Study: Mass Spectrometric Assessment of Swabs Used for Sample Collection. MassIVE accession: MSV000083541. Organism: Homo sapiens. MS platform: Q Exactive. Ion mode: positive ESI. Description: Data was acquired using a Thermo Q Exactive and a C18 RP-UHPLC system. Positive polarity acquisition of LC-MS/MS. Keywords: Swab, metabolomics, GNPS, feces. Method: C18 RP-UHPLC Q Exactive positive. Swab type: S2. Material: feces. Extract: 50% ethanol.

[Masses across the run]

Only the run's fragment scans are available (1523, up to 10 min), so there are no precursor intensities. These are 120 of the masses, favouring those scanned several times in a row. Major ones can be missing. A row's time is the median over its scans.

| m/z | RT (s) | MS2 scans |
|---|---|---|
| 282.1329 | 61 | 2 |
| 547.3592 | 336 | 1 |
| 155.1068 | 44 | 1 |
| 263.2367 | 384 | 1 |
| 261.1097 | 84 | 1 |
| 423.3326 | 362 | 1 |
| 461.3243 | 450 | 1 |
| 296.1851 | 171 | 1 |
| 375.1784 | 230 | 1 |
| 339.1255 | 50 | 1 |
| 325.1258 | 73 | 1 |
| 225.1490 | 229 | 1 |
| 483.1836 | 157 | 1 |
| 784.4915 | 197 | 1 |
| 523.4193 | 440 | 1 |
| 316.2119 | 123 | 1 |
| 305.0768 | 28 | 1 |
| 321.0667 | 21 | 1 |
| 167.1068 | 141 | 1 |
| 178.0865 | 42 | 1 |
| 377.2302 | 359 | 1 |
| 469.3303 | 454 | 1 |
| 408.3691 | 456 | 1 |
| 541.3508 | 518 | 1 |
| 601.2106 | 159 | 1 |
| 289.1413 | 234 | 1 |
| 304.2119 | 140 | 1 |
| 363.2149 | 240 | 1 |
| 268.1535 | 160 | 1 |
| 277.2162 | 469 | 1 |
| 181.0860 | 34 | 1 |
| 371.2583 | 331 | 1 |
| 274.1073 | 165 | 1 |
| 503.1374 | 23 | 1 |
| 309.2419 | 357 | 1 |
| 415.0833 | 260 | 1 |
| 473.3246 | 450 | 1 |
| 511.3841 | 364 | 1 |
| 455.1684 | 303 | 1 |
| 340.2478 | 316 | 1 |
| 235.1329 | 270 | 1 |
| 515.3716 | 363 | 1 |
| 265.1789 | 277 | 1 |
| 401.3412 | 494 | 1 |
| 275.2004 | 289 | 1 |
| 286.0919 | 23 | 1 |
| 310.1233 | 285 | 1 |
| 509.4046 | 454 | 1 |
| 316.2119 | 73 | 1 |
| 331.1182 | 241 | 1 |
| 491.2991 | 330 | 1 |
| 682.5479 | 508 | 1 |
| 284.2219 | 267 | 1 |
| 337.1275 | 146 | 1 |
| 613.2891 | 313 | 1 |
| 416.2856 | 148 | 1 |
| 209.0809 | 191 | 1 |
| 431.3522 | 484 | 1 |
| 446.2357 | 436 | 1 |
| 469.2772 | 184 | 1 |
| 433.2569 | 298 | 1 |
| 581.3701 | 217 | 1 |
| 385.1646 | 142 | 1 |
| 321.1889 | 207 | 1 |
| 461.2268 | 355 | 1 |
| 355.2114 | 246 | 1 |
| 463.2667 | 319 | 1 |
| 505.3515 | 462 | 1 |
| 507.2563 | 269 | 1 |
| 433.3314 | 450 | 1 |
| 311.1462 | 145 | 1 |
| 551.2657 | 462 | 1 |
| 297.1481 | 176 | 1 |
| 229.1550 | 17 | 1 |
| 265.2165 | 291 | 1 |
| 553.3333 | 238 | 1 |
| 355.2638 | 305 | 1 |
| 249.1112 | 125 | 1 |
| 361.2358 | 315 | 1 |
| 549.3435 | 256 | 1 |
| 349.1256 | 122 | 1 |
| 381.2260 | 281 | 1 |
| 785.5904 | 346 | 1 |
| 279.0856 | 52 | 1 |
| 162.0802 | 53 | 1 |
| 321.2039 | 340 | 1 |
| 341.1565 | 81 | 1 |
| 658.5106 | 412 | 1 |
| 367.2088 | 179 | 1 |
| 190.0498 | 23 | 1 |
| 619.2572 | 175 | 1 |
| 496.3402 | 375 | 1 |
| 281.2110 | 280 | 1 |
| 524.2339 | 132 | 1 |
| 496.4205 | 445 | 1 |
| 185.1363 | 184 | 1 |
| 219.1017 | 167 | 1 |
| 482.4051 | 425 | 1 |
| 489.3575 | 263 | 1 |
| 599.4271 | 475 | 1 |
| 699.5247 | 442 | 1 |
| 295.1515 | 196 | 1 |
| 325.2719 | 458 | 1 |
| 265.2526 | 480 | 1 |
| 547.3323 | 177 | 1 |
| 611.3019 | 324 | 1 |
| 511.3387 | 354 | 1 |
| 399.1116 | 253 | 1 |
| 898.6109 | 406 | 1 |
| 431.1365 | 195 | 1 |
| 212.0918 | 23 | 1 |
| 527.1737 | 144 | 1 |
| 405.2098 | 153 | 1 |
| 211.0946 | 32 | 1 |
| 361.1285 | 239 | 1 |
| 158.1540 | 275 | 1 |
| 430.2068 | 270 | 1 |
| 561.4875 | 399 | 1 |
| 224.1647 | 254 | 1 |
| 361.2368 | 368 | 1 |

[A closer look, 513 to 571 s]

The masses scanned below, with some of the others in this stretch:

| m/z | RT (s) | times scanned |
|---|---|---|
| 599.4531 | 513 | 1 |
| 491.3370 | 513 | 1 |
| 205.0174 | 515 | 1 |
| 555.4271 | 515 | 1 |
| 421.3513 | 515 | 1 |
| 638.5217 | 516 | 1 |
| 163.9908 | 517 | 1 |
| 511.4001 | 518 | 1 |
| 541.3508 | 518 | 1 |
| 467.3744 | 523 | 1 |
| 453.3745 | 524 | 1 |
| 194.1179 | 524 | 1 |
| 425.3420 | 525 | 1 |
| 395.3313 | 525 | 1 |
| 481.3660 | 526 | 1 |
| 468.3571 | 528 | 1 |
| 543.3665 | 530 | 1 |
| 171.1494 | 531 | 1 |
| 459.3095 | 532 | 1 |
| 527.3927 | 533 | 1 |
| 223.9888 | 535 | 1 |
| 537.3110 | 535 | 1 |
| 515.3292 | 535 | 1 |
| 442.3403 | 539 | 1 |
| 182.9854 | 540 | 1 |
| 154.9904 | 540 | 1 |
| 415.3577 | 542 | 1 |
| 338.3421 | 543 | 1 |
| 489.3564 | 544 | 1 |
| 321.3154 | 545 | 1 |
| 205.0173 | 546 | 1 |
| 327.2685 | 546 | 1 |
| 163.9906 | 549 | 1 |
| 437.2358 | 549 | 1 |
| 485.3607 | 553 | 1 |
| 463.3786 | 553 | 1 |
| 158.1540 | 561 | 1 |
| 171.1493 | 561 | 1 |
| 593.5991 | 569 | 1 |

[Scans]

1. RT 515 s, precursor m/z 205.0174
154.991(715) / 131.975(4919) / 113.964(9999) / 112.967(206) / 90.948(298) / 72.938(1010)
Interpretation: Reads as inorganic or metal-containing ion.

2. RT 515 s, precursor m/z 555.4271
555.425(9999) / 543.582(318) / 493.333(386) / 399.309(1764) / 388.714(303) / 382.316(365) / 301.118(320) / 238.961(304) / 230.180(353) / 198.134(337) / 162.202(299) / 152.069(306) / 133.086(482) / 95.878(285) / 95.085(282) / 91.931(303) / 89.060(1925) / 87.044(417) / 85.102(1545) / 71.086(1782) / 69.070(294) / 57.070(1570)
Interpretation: By mass alone: 133.086 C6H13O3+, 95.085 C7H11+, 89.060 C4H9O2+, 87.044 C4H7O2+, 85.102 C6H13+, 71.086 C5H11+, 69.070 C5H9+, 57.070 C4H9+. Possible markers: 133.086 (polyethylene glycol unit), 89.060 (polyethylene glycol unit).

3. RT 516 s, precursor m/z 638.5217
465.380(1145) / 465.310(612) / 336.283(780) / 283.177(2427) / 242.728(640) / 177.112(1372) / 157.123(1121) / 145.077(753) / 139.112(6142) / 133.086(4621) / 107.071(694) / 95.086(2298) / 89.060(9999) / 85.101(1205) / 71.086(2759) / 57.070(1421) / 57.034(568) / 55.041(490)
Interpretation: By mass alone: 157.123 C9H17O2+, 139.112 C9H15O+, 133.086 C6H13O3+, 107.071 C4H11O3+, 95.086 C7H11+, 89.060 C4H9O2+, 85.101 C6H13+, 71.086 C5H11+, 57.070 C4H9+, 57.034 C3H5O+. Possible markers: 133.086 (polyethylene glycol unit), 89.060 (polyethylene glycol unit). Formula candidates: C34H72NO9+ 0.43.

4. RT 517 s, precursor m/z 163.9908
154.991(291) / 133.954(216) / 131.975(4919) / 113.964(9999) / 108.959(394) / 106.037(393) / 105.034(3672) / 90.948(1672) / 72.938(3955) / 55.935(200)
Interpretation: Reads as inorganic or metal-containing ion.

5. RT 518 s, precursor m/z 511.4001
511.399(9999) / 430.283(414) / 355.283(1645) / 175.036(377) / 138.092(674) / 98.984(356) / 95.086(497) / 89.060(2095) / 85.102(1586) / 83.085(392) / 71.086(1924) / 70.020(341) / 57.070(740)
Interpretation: By mass alone: 138.092 C8H12NO+, 95.086 C7H11+, 89.060 C4H9O2+, 85.102 C6H13+, 83.085 C6H11+, 71.086 C5H11+, 57.070 C4H9+. Possible markers: 89.060 (polyethylene glycol unit).

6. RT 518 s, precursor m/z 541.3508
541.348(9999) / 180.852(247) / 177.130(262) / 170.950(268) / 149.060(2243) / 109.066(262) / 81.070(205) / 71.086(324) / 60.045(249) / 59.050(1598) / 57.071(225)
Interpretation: By mass alone: 81.070 C6H9+, 71.086 C5H11+, 60.045 C2H6NO+, 59.050 C3H7O+, 57.071 C4H9+.

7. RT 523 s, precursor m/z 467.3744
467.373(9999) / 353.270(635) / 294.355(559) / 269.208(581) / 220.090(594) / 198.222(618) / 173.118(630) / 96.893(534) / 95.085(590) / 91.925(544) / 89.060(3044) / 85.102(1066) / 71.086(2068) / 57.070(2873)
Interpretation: By mass alone: 173.118 C9H17O3+, 95.085 C7H11+, 89.060 C4H9O2+, 85.102 C6H13+, 71.086 C5H11+, 57.070 C4H9+. Possible markers: 89.060 (polyethylene glycol unit). Formula candidates: C28H51O5+ 0.44.

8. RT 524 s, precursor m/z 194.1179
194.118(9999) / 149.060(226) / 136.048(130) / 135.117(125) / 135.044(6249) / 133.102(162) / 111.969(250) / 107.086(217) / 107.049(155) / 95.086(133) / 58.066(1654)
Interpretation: [M]+ of C11H16NO2; a weak lead is (4-carboxyphenyl)methyl-trimethylazanium, C[N+](C)(C)Cc1ccc(C(=O)O)cc1 or something close to it.
Chance of each structure for C11H16NO2 [M]+:
(4-carboxyphenyl)methyl-trimethylazanium, C[N+](C)(C)Cc1ccc(C(=O)O)cc1, p=0.48
(3-carboxyphenyl)methyl-trimethylazanium, C[N+](C)(C)Cc1cccc(C(=O)O)c1, p=0.06
something else, p=0.46
Annotated peaks:
58.066 = C3H8N+
135.044 = C8H7O2+ (loss of C3H9N)
194.118 = C11H16NO2+ precursor

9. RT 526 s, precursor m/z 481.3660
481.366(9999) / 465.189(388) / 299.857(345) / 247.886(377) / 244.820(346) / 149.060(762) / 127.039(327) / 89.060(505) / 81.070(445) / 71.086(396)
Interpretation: Tentative composition C30H50NaO3+. This ion alone may not settle the call.
Annotated peaks:
71.086 = C5H11+
81.070 = C6H9+
127.039 = C6H7O3+
149.060 = C9H9O2+
481.366 = C30H50NaO3+ precursor

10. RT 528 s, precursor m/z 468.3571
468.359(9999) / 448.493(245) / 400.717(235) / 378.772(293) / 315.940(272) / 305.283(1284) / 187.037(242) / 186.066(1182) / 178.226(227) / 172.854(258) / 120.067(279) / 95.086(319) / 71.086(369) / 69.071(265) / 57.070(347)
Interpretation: By mass alone: 95.086 C7H11+, 71.086 C5H11+, 69.071 C5H9+, 57.070 C4H9+.

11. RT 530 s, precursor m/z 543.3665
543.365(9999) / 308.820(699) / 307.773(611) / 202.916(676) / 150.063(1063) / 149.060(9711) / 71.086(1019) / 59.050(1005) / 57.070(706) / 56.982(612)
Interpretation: Tentative composition C31H52NaO6+. This ion alone may not settle the call.
Annotated peaks:
57.070 = C4H9+
59.050 = C3H7O+
71.086 = C5H11+
149.060 = C9H9O2+
543.365 = C31H52NaO6+ precursor

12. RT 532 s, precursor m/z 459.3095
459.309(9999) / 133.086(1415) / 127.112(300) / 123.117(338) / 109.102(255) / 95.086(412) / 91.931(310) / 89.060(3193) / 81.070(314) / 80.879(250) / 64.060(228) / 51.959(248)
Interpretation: By mass alone: 133.086 C6H13O3+, 127.112 C8H15O+, 123.117 C9H15+, 109.102 C8H13+, 95.086 C7H11+, 89.060 C4H9O2+, 81.070 C6H9+. Possible markers: 133.086 (polyethylene glycol unit), 89.060 (polyethylene glycol unit).

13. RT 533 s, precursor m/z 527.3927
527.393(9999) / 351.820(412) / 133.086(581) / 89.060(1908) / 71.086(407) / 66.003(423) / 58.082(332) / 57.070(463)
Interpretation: By mass alone: 89.060 C4H9O2+, 71.086 C5H11+, 57.070 C4H9+. Possible markers: 89.060 (polyethylene glycol unit). Formula candidates: C30H55O7+ 0.24.

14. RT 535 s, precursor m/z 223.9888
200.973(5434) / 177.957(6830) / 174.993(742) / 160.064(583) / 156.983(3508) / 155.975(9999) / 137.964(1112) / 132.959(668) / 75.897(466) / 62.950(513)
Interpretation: Reads as inorganic or metal-containing ion.

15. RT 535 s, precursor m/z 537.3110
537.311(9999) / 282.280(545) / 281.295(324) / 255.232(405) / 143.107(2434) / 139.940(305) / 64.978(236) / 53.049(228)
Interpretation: Tentative composition C31H47NaO4P+. This ion alone may not settle the call.

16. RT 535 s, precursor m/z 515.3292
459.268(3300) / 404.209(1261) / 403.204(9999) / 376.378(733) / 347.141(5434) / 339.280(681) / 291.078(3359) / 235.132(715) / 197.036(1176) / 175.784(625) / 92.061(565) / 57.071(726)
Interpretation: C31H48O4P+; most likely C31H47O4P as [M+H]+. No structure assigned.
Annotated peaks:
57.071 = C4H9+
197.036 = C9H10O3P+
291.078 = C15H16O4P+
347.141 = C19H24O4P+
403.204 = C23H32O4P+
459.268 = C27H40O4P+ (loss of C4H8)

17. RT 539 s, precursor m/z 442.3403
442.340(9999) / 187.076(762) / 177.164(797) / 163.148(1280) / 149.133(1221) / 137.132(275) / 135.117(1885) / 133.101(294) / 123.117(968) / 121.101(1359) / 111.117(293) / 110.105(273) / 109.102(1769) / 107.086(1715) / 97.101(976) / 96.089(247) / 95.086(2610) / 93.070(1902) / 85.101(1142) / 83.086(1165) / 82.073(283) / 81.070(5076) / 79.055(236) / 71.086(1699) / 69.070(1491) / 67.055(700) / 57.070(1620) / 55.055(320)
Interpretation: By mass alone: 163.148 C12H19+, 149.133 C11H17+, 135.117 C10H15+, 133.101 C10H13+, 123.117 C9H15+, 121.101 C9H13+, 111.117 C8H15+, 109.102 C8H13+, 107.086 C8H11+, 97.101 C7H13+, 95.086 C7H11+, 93.070 C7H9+, 85.101 C6H13+, 83.086 C6H11+, 81.070 C6H9+, 71.086 C5H11+, 69.070 C5H9+, 67.055 C5H7+, 57.070 C4H9+, 55.055 C4H7+.

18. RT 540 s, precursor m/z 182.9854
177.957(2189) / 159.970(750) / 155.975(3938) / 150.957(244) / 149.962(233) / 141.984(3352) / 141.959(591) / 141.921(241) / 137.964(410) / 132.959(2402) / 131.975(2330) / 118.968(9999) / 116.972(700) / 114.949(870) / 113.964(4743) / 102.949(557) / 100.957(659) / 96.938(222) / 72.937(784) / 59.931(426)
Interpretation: Reads as inorganic or metal-containing ion.

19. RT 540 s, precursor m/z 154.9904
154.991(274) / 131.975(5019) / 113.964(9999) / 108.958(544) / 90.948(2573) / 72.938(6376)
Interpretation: Reads as inorganic or metal-containing ion.

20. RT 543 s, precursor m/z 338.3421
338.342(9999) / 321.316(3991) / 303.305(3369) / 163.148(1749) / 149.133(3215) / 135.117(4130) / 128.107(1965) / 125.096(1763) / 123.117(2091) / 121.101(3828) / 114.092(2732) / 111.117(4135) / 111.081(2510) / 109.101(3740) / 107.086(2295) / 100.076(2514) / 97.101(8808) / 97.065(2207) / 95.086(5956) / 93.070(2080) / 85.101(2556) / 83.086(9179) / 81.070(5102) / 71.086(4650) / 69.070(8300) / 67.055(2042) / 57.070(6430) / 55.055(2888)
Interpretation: C22H44NO+; most likely C22H43NO as [M+H]+. No structure assigned. Class: Fatty Acyls.
Annotated peaks:
55.055 = C4H7+
57.070 = C4H9+
67.055 = C5H7+
69.070 = C5H9+
71.086 = C5H11+
81.070 = C6H9+
83.086 = C6H11+
85.101 = C6H13+
93.070 = C7H9+
95.086 = C7H11+
97.065 = C6H9O+
97.101 = C7H13+
100.076 = C5H10NO+
107.086 = C8H11+
109.101 = C8H13+
111.081 = C7H11O+
111.117 = C8H15+
114.092 = C6H12NO+
121.101 = C9H13+
123.117 = C9H15+
125.096 = C8H13O+
128.107 = C7H14NO+
135.117 = C10H15+
149.133 = C11H17+
163.148 = C12H19+
303.305 = C22H39+ (loss of H2O + NH3)
321.316 = C22H41O+ (loss of NH3)
338.342 = C22H44NO+ precursor

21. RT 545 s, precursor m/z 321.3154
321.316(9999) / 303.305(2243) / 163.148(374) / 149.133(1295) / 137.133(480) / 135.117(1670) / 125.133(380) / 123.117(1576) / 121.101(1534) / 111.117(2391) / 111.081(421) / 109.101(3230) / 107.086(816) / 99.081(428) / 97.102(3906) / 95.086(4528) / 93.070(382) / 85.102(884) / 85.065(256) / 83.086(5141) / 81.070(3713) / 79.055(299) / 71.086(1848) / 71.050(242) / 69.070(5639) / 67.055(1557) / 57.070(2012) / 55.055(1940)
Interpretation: Elutes with scan 20, and the two masses fit one molecule, C22H43NO, as [M+H]+ there and [M+H-NH3]+ here. The ion is then C22H41O+.
Annotated peaks:
55.055 = C4H7+
57.070 = C4H9+
67.055 = C5H7+
69.070 = C5H9+
71.050 = C4H7O+
71.086 = C5H11+
79.055 = C6H7+
81.070 = C6H9+
83.086 = C6H11+
85.065 = C5H9O+
85.102 = C6H13+
93.070 = C7H9+
95.086 = C7H11+
97.102 = C7H13+
99.081 = C6H11O+
107.086 = C8H11+
109.101 = C8H13+
111.081 = C7H11O+
111.117 = C8H15+
121.101 = C9H13+
123.117 = C9H15+
125.133 = C9H17+
135.117 = C10H15+
137.133 = C10H17+
149.133 = C11H17+
163.148 = C12H19+
303.305 = C22H39+ (loss of H2O)
321.316 = C22H41O+ precursor

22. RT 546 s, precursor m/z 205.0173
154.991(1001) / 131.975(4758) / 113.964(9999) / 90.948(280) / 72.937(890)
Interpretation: Reads as inorganic or metal-containing ion.

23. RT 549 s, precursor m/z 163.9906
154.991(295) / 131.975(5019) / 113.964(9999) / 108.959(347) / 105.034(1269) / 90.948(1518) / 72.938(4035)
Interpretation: Reads as inorganic or metal-containing ion.

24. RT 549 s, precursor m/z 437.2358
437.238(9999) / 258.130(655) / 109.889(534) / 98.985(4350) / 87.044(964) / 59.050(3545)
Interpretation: By mass alone: 87.044 C4H7O2+, 59.050 C3H7O+.

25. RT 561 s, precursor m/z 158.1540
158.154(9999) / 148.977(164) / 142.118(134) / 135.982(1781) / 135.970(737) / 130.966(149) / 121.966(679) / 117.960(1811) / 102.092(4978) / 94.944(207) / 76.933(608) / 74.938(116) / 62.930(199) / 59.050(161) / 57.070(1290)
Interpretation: C9H20NO+; most likely C9H19NO as [M+H]+. No structure assigned.
Chance of each structure for C9H19NO [M+H]+:
N-(2-methylpropyl)pentanamide, CCCCC(=O)NCC(C)C, p=0.07
N,N-dibutylformamide, CCCCN(C=O)CCCC, p=0.05
something else, p=0.88
Annotated peaks:
57.070 = C4H9+
102.092 = C5H12NO+ (loss of C4H8)
158.154 = C9H20NO+ precursor

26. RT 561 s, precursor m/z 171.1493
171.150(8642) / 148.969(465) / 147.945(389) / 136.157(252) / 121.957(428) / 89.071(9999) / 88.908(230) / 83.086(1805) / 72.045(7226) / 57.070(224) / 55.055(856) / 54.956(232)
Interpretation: C9H19N2O+; most likely C9H18N2O as [M+H]+. No structure assigned.
Chance of each structure for C9H18N2O [M+H]+:
3-Cyclohexyl-1,1-dimethylurea, CN(C)C(=O)NC1CCCCC1, p=0.28
something else, p=0.72
Annotated peaks:
55.055 = C4H7+
72.045 = C3H6NO+ (loss of C6H13N)
83.086 = C6H11+ (loss of C3H8N2O)
89.071 = C3H9N2O+ (loss of C6H10)
171.150 = C9H19N2O+ precursor

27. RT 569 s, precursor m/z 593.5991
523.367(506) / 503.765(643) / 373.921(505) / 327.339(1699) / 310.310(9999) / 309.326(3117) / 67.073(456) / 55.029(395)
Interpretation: [M+H]+ of C38H76N2O2; a weak lead is CCCCCCCCCCCCCCCCCC(=O)NCCNC(=O)CCCCCCCCCCCCCCCCC or something close to it.
Annotated peaks:
309.326 = C20H41N2+
310.310 = C20H40NO+
327.339 = C20H43N2O+

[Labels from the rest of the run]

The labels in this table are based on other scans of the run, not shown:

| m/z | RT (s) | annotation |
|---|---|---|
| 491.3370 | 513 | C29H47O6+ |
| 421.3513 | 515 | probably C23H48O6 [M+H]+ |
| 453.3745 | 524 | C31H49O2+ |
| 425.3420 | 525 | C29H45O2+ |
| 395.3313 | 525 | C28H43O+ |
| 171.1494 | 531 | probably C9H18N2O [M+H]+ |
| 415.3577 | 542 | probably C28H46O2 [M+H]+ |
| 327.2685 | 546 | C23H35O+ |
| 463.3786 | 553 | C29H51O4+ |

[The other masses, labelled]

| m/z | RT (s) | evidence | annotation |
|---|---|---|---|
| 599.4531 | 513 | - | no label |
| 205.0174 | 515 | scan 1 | probably an inorganic or metal-containing ion |
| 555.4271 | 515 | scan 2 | no label |
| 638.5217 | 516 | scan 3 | no label |
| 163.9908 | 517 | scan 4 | probably an inorganic or metal-containing ion |
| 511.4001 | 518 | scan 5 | no label |
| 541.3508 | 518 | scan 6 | no label |
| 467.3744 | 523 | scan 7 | no label |
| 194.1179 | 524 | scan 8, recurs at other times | tentatively (4-carboxyphenyl)methyl-trimethylazanium or an isomer, C11H16NO2 [M]+, usually a lab contaminant (perhaps background, or a peak's tail) |
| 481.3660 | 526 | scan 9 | tentatively C30H50NaO3+ |
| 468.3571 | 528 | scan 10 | no label |
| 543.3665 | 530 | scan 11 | tentatively C31H52NaO6+ |
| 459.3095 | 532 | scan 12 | no label |
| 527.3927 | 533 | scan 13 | no label |
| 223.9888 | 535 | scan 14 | probably an inorganic or metal-containing ion |
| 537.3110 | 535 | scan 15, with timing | probably [M+Na]+ of the molecule that gives 515.3292 (C31H47O4P) |
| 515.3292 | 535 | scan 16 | probably C31H47O4P [M+H]+ |
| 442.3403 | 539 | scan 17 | no label |
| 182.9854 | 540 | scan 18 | probably an inorganic or metal-containing ion |
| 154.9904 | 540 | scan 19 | probably an inorganic or metal-containing ion |
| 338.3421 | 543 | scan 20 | probably C22H43NO [M+H]+ |
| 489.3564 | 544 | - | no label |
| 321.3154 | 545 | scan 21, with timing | probably [M+H-NH3]+ of the molecule that gives 338.3421 (C22H43NO) |
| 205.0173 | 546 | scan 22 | probably an inorganic or metal-containing ion |
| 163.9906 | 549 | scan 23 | probably an inorganic or metal-containing ion |
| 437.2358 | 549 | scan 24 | no label |
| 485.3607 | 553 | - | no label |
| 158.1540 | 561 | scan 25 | probably C9H19NO [M+H]+ |
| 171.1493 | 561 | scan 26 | probably C9H18N2O [M+H]+ |
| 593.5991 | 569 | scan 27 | tentatively CCCCCCCCCCCCCCCCCC(=O)NCCNC(=O)CCCCCCCCCCCCCCCCC or an isomer, C38H76N2O2 [M+H]+, usually a lab contaminant |

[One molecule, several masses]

- At 535 s, 2 masses probably come from one molecule, C31H47O4P: 515.3292 [M+H]+ and 537.3110 [M+Na]+.
- At 543 s, 2 masses probably come from one molecule, C22H43NO: 338.3421 [M+H]+ and 321.3154 [M+H-NH3]+.